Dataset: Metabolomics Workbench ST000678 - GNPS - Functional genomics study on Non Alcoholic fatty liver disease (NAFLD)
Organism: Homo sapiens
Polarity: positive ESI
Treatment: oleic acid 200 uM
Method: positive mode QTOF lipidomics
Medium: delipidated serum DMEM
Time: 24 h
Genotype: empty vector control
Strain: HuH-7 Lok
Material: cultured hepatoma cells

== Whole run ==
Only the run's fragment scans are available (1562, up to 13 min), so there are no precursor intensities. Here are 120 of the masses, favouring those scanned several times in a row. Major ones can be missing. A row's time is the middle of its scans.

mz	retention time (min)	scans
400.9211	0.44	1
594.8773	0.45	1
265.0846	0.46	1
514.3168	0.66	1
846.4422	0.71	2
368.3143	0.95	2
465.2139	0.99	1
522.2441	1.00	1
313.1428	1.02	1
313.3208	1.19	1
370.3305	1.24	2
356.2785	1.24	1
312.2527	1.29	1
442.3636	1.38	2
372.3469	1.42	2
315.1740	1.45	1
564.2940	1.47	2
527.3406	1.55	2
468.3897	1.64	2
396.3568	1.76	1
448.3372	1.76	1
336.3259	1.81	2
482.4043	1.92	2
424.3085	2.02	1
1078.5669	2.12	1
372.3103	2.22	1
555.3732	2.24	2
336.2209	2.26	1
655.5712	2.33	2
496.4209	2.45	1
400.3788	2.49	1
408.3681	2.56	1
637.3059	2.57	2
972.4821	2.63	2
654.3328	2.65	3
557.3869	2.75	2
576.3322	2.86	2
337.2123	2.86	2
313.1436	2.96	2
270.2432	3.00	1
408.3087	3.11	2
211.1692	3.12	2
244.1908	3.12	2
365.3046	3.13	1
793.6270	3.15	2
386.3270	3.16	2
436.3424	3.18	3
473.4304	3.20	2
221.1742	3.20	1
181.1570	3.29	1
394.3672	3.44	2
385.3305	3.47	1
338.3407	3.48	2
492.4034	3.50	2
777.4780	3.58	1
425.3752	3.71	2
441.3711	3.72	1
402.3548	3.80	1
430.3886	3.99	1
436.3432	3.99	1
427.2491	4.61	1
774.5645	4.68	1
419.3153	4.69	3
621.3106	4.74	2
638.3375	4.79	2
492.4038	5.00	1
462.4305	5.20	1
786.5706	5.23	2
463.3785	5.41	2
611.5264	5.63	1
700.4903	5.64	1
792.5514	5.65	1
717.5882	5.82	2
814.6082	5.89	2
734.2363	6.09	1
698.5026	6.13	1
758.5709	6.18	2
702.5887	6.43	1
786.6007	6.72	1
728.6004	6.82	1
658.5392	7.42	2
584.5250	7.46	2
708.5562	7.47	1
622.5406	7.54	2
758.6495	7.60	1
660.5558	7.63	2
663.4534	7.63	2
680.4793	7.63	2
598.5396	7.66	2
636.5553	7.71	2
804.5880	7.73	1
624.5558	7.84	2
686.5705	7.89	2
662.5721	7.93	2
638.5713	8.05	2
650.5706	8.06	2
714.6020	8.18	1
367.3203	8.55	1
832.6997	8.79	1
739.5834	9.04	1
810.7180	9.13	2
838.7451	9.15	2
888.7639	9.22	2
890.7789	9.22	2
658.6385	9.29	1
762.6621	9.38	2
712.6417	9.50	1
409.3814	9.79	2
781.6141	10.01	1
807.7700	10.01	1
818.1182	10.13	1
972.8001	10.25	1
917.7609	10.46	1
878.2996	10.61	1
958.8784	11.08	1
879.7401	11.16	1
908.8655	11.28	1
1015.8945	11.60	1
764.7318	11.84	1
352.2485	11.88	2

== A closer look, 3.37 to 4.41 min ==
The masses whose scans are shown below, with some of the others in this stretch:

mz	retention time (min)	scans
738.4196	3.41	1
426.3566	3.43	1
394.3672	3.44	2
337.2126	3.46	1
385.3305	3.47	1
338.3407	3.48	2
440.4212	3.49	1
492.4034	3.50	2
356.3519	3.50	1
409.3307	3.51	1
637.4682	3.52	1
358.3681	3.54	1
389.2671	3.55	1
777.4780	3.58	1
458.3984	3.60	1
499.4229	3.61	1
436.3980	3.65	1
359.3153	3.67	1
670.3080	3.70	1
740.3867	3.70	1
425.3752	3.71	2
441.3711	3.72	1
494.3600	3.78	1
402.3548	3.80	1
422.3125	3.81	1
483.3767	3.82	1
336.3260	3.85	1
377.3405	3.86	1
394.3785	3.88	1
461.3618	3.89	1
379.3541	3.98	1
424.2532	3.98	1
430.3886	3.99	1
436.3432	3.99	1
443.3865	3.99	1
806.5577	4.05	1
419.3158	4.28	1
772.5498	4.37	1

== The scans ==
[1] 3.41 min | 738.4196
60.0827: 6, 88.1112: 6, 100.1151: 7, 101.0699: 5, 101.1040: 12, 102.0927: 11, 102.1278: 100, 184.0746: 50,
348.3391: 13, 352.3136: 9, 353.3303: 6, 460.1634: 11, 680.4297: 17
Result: Low-mass fragments fit 102.1278 C6H16N+, 101.0699 C4H9N2O+, 88.1112 C5H14N+.

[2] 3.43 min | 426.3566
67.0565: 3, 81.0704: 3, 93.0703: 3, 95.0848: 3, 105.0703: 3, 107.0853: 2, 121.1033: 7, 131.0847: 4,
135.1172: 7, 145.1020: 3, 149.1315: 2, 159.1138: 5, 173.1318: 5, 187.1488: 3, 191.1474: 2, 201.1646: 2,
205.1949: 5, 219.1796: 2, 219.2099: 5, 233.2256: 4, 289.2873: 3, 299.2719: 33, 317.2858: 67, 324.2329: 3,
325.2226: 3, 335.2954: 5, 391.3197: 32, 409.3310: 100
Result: Composition C25H48NO4+; not identified further. Estimated probability 1.00. Class: Glycerolipids.
Peak formulas, by exact mass:
  131.0847: C10H11+
  135.1172: C10H15+
  173.1318: C13H17+
  205.1949: C15H25+
  219.2099: C16H27+
  299.2719: C22H35+
  317.2858: C22H37O+
  335.2954: C22H39O2+ (C3H9NO2 lost)
  391.3197: C25H43O3+ (H2O + NH3 lost)
  409.3310: C25H45O4+ (NH3 lost)

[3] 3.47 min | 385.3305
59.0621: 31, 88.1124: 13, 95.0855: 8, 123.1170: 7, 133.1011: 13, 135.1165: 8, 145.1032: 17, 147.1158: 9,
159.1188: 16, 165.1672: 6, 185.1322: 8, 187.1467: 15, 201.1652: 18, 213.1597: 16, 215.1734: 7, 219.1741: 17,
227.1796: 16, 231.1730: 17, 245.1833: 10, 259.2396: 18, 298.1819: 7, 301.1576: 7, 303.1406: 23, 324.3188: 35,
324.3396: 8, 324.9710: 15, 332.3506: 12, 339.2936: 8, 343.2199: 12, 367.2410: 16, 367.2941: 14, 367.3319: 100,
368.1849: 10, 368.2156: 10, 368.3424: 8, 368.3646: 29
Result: Low-mass fragments fit 135.1165 C10H15+, 133.1011 C10H13+, 123.1170 C9H15+, 95.0855 C7H11+, 88.1124 C5H14N+.

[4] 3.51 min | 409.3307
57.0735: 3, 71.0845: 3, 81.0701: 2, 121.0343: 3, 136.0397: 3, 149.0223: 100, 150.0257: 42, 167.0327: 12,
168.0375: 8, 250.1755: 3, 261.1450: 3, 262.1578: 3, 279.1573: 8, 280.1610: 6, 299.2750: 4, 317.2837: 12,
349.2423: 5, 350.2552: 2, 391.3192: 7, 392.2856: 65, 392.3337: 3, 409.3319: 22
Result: Tentative composition C25H45O4+. This ion alone may not settle the call.

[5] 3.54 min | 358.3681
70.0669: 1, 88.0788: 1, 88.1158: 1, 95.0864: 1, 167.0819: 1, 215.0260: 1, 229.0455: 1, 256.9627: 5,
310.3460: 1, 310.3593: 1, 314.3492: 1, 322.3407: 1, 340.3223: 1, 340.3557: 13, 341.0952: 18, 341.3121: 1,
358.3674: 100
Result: Tentative composition C22H48NO2+. This scan alone may not settle the call.

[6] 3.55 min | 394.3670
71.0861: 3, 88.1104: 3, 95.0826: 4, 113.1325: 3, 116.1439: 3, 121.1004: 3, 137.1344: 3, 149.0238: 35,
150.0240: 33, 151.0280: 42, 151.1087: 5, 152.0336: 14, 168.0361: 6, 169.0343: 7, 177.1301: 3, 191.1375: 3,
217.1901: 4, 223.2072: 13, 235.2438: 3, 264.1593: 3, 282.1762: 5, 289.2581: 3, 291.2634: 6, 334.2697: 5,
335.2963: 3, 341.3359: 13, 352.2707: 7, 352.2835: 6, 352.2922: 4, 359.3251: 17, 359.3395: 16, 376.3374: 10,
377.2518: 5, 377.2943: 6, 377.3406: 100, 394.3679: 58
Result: Tentative composition C25H48NO2+.

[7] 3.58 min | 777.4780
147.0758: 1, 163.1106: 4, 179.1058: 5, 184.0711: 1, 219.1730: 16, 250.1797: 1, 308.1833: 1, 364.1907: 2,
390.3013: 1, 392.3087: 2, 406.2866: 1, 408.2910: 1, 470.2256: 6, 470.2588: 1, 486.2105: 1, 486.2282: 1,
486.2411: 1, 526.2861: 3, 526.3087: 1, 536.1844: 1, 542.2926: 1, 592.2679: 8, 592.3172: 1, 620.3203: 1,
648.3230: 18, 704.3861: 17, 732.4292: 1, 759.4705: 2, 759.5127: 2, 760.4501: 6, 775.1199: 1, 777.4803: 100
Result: Losses from the precursor: NH3 to 760.4501, H2O to 759.4705.

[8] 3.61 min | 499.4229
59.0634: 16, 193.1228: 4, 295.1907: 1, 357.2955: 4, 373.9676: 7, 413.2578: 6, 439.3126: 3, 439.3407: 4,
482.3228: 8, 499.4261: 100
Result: Tentative composition C32H55N2O2+. This ion alone may not settle the call.

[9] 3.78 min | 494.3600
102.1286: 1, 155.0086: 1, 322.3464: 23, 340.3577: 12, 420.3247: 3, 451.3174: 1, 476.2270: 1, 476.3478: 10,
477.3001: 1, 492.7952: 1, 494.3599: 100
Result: [M+H]+ of LPE O-20:1, C25H52NO6P. Estimated probability 0.91.
Peak formulas, by exact mass:
  322.3464: C22H44N+ (C3H9O6P lost)
  340.3577: C22H46NO+ (C3H7O5P lost)
  420.3247: C22H47NO4P+ (C3H6O2 lost)
  451.3174: C23H48O6P+ (C2H5N lost)
  476.3478: C25H51NO5P+ (H2O lost)
  494.3599: C25H53NO6P+ precursor

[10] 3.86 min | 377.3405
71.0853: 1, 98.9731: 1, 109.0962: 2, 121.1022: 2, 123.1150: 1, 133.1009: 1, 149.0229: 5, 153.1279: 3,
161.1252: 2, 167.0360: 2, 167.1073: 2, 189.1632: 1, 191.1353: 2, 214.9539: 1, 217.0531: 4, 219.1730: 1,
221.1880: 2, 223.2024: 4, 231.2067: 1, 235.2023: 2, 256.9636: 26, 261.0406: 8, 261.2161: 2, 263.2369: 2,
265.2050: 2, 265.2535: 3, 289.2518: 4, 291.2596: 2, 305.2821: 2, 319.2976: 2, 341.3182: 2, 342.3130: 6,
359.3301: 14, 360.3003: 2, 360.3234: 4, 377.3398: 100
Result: Losses from the precursor: H2O to 359.3301. Low-mass fragments fit 153.1279 C10H17O+, 133.1009 C10H13+, 71.0853 C5H11+.

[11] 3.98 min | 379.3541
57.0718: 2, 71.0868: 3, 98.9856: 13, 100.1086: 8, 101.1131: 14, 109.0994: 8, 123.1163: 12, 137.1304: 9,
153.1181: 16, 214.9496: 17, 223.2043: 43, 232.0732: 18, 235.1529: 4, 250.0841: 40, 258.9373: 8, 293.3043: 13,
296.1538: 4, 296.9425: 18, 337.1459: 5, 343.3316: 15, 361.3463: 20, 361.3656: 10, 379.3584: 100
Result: Losses from the precursor: 2 H2O to 343.3316. Low-mass fragments fit 123.1163 C9H15+.

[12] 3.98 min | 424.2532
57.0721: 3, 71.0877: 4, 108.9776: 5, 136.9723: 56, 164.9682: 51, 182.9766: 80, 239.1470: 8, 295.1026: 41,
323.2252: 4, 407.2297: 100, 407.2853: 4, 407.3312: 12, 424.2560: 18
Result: C20H42NO4S2+; most likely C20H38O4S2 as [M+NH4]+. No structure assigned. Estimated probability 0.95.
Chance of each structure for C20H38O4S2 [M+NH4]+:
  0.29 CCCCC(CC)COC(=O)CSSCC(=O)OCC(CC)CCCC
  0.14 CC(C)CCCCCOC(=O)CSSCC(=O)OCCCCCC(C)C
  0.07 octyl 2-[(2-octoxy-2-oxoethyl)disulfanyl]acetate, CCCCCCCCOC(=O)CSSCC(=O)OCCCCCCCC
  0.04 CCCCC(C)CCOC(=O)CSSCC(=O)OCCC(C)CCCC
  0.03 CC(C)CCC(C)COC(=O)CSSCC(=O)OCC(C)CCC(C)C
  0.43 not listed
Peak formulas, by exact mass:
  108.9776: C2H5OS2+
  136.9723: C3H5O2S2+
  164.9682: C4H5O3S2+
  295.1026: C12H23O4S2+ (C8H19N lost)
  323.2252: C16H35O4S+ (C4H7NS lost)
  407.2297: C20H39O4S2+ (NH3 lost)
  424.2560: C20H42NO4S2+ precursor

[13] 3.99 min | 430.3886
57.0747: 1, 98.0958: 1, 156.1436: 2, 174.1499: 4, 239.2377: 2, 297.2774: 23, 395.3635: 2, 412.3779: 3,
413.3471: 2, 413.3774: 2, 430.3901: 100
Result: C25H52NO4+; most likely C25H51NO4 as [M+H]+. No structure assigned. Estimated probability 0.92. Class: Fatty Acyls.
Chance of each structure for C25H51NO4 [M+H]+:
  0.17 CCCCCCCCCCCCCCCC(=O)OC(C)CN(CC(C)O)CC(C)O (in silico)
  0.83 not listed
Peak formulas, by exact mass:
  98.0958: C6H12N+
  174.1499: C9H20NO2+
  239.2377: C16H31O+ (C9H21NO3 lost)
  297.2774: C19H37O2+ (C6H15NO2 lost)
  412.3779: C25H50NO3+ (H2O lost)
  430.3901: C25H52NO4+ precursor

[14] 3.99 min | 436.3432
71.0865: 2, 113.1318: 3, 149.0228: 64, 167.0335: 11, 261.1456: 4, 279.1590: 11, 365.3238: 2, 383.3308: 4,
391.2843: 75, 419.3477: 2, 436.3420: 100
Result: C26H46NO4+; most likely C26H42O4 as [M+NH4]+. No structure assigned. Estimated probability 0.94. Class: Benzene and substituted derivatives.
Peak formulas, by exact mass:
  113.1318: C8H17+
  149.0228: C8H5O3+
  167.0335: C8H7O4+
  279.1590: C16H23O4+ (C10H23N lost)
  391.2843: C24H39O4+ (C2H7N lost)
  436.3420: C26H46NO4+ precursor

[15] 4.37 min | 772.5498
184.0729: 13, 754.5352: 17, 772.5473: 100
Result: Probably PC 34:3;O, C42H78NO9P, as [M+H]+. This ion alone may not settle the call. Estimated probability 0.72.
Peak formulas, by exact mass:
  184.0729: C5H15NO4P+
  754.5352: C42H77NO8P+ (H2O lost)
  772.5473: C42H79NO9P+ precursor

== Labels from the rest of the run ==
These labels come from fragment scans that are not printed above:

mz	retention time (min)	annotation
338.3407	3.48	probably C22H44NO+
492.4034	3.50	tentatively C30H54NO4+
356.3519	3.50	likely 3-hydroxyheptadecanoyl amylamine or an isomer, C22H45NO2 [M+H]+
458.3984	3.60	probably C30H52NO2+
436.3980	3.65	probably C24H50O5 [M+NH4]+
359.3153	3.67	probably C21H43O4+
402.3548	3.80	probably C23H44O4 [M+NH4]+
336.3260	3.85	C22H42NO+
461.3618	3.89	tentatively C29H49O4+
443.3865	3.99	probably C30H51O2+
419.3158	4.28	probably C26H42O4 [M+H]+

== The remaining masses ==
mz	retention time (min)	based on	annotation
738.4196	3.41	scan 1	no label
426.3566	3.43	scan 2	C25H48NO4+
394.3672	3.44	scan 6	tentatively C25H48NO2+
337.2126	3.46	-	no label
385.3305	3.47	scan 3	no label
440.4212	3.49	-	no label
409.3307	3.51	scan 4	tentatively C25H45O4+
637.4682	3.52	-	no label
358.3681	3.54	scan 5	tentatively C22H48NO2+
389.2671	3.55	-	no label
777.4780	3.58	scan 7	no label
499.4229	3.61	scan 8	tentatively C32H55N2O2+
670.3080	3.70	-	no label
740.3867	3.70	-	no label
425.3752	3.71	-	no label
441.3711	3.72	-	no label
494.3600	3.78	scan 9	LPE O-20:1, C25H52NO6P [M+H]+
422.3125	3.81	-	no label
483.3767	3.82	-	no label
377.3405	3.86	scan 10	no label
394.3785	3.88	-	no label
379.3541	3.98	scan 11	no label
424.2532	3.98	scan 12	probably C20H38O4S2 [M+NH4]+
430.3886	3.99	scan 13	probably C25H51NO4 [M+H]+
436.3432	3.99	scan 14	probably C26H42O4 [M+NH4]+
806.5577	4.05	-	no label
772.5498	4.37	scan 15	likely PC 34:3;O, C42H78NO9P [M+H]+